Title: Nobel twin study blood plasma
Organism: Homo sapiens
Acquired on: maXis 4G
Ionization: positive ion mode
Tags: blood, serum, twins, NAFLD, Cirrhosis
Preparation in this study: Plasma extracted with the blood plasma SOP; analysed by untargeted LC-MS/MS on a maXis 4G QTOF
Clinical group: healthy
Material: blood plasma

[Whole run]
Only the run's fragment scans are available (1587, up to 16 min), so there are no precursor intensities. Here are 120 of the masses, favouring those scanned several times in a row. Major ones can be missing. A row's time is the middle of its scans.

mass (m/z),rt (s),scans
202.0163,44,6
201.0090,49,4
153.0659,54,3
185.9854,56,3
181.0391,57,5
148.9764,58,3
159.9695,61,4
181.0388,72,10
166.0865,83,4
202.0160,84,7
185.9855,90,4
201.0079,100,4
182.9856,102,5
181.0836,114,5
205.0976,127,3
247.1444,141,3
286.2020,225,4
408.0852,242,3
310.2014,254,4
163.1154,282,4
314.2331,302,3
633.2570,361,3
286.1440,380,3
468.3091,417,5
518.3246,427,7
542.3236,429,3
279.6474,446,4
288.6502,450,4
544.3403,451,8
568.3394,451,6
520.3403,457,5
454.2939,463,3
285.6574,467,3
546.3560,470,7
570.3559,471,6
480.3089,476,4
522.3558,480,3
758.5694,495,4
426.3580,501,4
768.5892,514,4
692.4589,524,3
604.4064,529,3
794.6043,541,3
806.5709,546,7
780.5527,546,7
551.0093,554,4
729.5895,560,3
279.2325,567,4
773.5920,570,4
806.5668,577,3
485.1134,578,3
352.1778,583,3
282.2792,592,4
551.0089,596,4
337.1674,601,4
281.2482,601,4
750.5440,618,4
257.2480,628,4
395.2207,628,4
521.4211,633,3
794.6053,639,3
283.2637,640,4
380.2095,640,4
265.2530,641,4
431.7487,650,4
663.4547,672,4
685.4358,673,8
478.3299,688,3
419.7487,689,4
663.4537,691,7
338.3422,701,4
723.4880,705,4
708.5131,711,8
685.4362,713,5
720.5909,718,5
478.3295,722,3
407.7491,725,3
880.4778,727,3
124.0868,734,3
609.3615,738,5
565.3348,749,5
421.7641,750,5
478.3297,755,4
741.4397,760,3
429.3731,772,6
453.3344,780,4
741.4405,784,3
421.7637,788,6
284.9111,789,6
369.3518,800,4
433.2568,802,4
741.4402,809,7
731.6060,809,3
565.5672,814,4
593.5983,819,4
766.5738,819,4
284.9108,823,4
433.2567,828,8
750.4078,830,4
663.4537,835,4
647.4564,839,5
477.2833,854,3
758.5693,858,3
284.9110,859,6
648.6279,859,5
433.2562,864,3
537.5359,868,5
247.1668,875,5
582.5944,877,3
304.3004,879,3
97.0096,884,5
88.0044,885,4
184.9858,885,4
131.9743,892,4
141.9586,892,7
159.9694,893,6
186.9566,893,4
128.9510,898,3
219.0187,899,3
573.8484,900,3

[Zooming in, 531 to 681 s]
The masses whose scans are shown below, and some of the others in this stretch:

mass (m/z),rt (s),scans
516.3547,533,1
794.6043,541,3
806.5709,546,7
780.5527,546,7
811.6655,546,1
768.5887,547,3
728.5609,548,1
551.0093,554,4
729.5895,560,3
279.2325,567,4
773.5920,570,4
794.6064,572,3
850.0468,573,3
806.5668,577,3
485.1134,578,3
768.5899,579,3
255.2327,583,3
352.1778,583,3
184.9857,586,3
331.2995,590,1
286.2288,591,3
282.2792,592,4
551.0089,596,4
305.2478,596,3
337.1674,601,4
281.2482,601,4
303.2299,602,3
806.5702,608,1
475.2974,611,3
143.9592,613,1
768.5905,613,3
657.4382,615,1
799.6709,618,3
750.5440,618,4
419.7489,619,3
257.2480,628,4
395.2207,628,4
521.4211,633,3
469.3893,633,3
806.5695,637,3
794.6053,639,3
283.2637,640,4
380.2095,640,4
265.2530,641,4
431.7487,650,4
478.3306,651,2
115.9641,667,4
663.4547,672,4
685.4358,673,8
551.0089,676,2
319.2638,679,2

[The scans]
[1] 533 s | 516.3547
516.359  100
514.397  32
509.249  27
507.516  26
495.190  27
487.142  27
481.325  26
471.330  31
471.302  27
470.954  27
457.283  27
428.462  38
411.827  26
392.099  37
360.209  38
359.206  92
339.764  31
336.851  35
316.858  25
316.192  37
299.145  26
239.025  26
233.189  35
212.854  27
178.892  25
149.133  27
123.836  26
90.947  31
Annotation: Losses from the precursor: C3H9N to 457.283. No formula scored well. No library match.

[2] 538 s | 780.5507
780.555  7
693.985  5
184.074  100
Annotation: Probably PC 36:5, C44H78NO8P, as [M+H]+. This scan alone may not settle the call. Confidence 0.75.
Peaks:
- 184.074: C5H15NO4P+
- 780.555: C44H79NO8P+ (precursor)

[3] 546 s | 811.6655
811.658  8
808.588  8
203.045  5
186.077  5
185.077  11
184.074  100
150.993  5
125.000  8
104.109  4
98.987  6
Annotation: SM 42:3;O2, C47H91N2O6P, [M+H]+; sphingomyelin by its class-specific fragments.
Peaks:
- 125.000: C2H6O4P+
- 184.074: C5H15NO4P+
- 203.045: C10H7N2O3+

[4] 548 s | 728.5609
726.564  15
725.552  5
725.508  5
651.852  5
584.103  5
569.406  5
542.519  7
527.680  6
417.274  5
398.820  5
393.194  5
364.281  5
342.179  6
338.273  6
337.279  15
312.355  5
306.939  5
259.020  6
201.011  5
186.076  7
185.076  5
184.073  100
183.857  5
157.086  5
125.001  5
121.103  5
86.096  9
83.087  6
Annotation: Ion formula C41H79NO7P+; adduct and structure open. Confidence 0.92.
Peaks:
- 86.096: C5H12N+
- 157.086: C8H13O3+
- 184.073: C5H15NO4P+

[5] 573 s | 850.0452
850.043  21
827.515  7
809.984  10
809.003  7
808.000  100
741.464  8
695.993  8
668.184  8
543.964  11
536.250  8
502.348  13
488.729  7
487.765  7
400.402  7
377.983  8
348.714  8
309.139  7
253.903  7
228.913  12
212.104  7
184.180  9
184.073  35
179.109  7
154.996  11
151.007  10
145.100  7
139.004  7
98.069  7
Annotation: Losses from the precursor: C3H6 to 808.000. No formula scored well. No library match.

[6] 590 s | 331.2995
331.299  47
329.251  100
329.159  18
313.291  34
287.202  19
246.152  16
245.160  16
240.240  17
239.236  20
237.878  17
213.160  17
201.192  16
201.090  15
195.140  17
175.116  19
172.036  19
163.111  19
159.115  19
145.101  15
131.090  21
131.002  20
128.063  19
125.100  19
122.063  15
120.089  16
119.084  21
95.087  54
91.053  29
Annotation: No formula scored well. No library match.

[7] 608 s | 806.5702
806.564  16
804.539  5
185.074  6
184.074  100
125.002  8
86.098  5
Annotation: Likely formula C46H80NO8P ([M+H]+, ion C46H81NO8P+). Confidence 0.98.
Peaks:
- 184.074: C5H15NO4P+
- 806.564: C46H81NO8P+ (precursor)

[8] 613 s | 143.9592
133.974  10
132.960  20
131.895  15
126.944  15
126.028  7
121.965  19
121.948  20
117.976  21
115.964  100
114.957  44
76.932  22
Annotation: Reads as inorganic or metal-containing ion. Confidence 0.65.

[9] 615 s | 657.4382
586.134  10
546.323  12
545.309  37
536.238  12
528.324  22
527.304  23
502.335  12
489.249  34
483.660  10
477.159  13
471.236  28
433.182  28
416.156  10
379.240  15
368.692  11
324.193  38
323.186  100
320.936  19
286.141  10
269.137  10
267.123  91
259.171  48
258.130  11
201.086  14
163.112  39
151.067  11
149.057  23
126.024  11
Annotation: [M+H]+ of C39H60O8; best candidate, uncertain: CC(C)(C)c1cc(CCC(=O)OCC(CO)(CO)COC(=O)CCc2cc(C(C)(C)C)c(O)c(C(C)(C)C)c2)cc(C(C)(C)C)c1O. This scan alone may not settle the call. Confidence 0.52.
Structure candidates for C39H60O8 [M+H]+, most likely first:
- CC(C)(C)c1cc(CCC(=O)OCC(CO)(CO)COC(=O)CCc2cc(C(C)(C)C)c(O)c(C(C)(C)C)c2)cc(C(C)(C)C)c1O 52%
- CC(C)(C)c1cc(CCC(=O)OCC(C)(COC(=O)CCc2cc(C(C)(C)C)c(O)c(C(C)(C)C)c2)C(O)O)cc(C(C)(C)C)c1O 3%
- other 45%
Peaks:
- 163.112: C11H15O+
- 267.123: C14H19O5+
- 269.137: C14H21O5+
- 286.141: C14H22O6+•
- 323.186: C18H27O5+
- 324.193: C18H28O5+•
- 471.236: C27H35O7+
- 489.249: C27H37O8+
- 545.309: C31H45O8+

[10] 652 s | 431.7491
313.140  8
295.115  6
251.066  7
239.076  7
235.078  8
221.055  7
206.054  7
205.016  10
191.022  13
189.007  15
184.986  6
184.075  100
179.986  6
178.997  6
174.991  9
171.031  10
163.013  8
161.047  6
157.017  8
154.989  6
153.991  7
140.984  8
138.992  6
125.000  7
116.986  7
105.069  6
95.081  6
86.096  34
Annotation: No formula scored well. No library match.

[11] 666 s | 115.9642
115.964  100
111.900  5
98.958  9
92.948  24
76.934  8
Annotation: Reads as inorganic or metal-containing ion. Confidence 0.65.

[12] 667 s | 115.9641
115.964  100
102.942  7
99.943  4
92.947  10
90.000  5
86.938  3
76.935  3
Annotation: Reads as inorganic or metal-containing ion. Confidence 0.65.

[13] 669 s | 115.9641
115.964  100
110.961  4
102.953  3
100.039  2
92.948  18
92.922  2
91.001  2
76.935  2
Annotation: Reads as inorganic or metal-containing ion. Confidence 0.80.

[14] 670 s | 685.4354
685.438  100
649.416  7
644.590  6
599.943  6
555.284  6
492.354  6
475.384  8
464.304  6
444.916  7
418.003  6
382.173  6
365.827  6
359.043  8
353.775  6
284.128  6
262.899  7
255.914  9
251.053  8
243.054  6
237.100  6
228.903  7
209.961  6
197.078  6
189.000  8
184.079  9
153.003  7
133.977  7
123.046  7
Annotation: Ion formula C42H63NaO4P+; adduct and structure open. Another ion of the same compound would help confirm this.

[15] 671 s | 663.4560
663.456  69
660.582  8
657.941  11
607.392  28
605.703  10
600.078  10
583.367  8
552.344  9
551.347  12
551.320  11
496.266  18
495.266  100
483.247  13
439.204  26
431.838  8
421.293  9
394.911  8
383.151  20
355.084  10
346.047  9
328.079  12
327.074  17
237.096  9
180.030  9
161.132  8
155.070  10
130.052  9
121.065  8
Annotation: Likely formula C42H63O4P ([M+H]+, ion C42H64O4P+). This scan alone may not settle the call. Confidence 0.84.
Structure candidates for C42H63O4P [M+H]+, most likely first:
- Tris(2,4-di-tert-butylphenyl)phosphate, CC(C)(C)c1ccc(OP(=O)(Oc2ccc(C(C)(C)C)cc2C(C)(C)C)Oc2ccc(C(C)(C)C)cc2C(C)(C)C)c(C(C)(C)C)c1 19%
- other 81%
Peaks:
- 121.065: C8H9O+
- 161.132: C12H17+
- 439.204: C26H32O4P+
- 495.266: C30H40O4P+
- 607.392: C38H56O4P+ (loss of C4H8)
- 663.456: C42H64O4P+ (precursor)

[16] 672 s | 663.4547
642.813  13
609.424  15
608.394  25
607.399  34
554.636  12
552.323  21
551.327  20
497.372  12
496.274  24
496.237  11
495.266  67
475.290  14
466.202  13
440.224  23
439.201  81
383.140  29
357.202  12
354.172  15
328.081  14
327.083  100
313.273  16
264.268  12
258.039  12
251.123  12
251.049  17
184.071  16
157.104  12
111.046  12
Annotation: Likely formula C42H63O4P ([M+H]+, ion C42H64O4P+).

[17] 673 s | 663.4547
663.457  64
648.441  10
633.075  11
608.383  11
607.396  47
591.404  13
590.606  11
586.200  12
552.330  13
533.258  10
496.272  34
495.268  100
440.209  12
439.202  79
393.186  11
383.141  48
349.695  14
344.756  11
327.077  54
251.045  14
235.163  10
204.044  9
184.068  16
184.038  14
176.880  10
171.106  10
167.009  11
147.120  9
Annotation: Likely formula C42H63O4P ([M+H]+, ion C42H64O4P+). Confidence 0.81.
Structure candidates for C42H63O4P [M+H]+, most likely first:
- Tris(2,4-di-tert-butylphenyl)phosphate, CC(C)(C)c1ccc(OP(=O)(Oc2ccc(C(C)(C)C)cc2C(C)(C)C)Oc2ccc(C(C)(C)C)cc2C(C)(C)C)c(C(C)(C)C)c1 19%
- other 81%
Peaks:
- 327.077: C18H16O4P+
- 383.141: C22H24O4P+
- 439.202: C26H32O4P+
- 440.209: C26H33O4P+•
- 495.268: C30H40O4P+
- 663.457: C42H64O4P+ (precursor)

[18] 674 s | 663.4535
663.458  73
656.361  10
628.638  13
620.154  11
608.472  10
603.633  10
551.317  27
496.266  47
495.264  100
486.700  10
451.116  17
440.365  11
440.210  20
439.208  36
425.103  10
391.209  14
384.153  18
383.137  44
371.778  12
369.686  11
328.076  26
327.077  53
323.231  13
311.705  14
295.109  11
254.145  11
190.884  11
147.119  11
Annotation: Ion formula C42H64O4P+; adduct and structure open.

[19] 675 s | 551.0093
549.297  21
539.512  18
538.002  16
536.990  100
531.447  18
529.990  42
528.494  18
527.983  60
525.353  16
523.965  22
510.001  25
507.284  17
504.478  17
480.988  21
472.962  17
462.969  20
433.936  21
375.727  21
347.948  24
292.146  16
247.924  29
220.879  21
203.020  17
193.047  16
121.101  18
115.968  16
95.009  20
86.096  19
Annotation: Losses from the precursor: C6H6 to 472.962. No formula scored well. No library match.

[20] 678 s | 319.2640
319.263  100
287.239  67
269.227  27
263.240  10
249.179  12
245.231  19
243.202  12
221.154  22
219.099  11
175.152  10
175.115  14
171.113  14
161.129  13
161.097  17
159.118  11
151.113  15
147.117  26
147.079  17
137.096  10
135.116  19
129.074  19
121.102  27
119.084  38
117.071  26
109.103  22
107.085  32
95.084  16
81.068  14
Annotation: Ion formula C21H35O2+; adduct and structure open.

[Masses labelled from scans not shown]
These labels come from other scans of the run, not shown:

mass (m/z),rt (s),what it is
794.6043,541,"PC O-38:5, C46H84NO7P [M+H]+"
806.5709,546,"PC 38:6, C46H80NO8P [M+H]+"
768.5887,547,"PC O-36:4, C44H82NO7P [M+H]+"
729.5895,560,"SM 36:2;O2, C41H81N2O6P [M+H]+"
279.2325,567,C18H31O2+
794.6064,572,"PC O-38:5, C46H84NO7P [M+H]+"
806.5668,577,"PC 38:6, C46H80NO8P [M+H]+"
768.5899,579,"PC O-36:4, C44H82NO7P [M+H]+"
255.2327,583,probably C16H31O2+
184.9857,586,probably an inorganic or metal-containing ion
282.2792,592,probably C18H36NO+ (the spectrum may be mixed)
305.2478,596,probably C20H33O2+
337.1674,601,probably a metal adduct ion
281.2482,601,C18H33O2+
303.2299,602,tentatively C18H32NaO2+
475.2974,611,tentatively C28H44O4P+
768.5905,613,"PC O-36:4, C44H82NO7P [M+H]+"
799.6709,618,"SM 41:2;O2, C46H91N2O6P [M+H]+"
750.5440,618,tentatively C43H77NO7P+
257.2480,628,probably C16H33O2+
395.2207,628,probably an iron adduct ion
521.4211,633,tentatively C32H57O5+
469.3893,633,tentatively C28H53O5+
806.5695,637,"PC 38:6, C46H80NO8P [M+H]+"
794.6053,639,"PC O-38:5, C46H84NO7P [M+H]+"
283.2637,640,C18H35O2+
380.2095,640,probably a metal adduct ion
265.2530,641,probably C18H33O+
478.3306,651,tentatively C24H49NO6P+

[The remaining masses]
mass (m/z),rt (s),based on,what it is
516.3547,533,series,"probably an ethoxylated polymer, one of a series 44.026 Da apart in neutral mass"
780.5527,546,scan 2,"likely PC 36:5, C44H78NO8P [M+H]+"
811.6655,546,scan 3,"SM 42:3;O2, C47H91N2O6P [M+H]+"
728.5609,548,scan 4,C41H79NO7P+
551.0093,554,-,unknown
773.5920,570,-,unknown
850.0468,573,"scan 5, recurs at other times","unknown (perhaps background, or a peak's tail)"
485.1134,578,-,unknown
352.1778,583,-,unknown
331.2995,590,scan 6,unknown
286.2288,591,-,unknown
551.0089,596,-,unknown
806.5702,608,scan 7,probably C46H80NO8P [M+H]+
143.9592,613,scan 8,probably an inorganic or metal-containing ion
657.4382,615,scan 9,"tentatively CC(C)(C)c1cc(CCC(=O)OCC(CO)(CO)COC(=O)CCc2cc(C(C)(C)C)c(O)c(C(C)(C)C)c2)cc(C(C)(C)C)c1O, C39H60O8 [M+H]+, usually a lab contaminant"
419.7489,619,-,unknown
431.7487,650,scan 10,unknown
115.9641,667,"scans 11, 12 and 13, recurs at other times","probably an inorganic or metal-containing ion (perhaps background, or a peak's tail)"
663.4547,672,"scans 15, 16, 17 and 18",probably C42H63O4P [M+H]+
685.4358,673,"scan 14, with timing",probably [M+Na]+ of the molecule that gives 663.4547 (C42H63O4P)
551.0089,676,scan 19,unknown
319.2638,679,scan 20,probably C21H35O2+

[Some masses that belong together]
- At 672 s, 2 masses probably come from one molecule, C42H63O4P: 663.4547 [M+H]+ and 685.4358 [M+Na]+.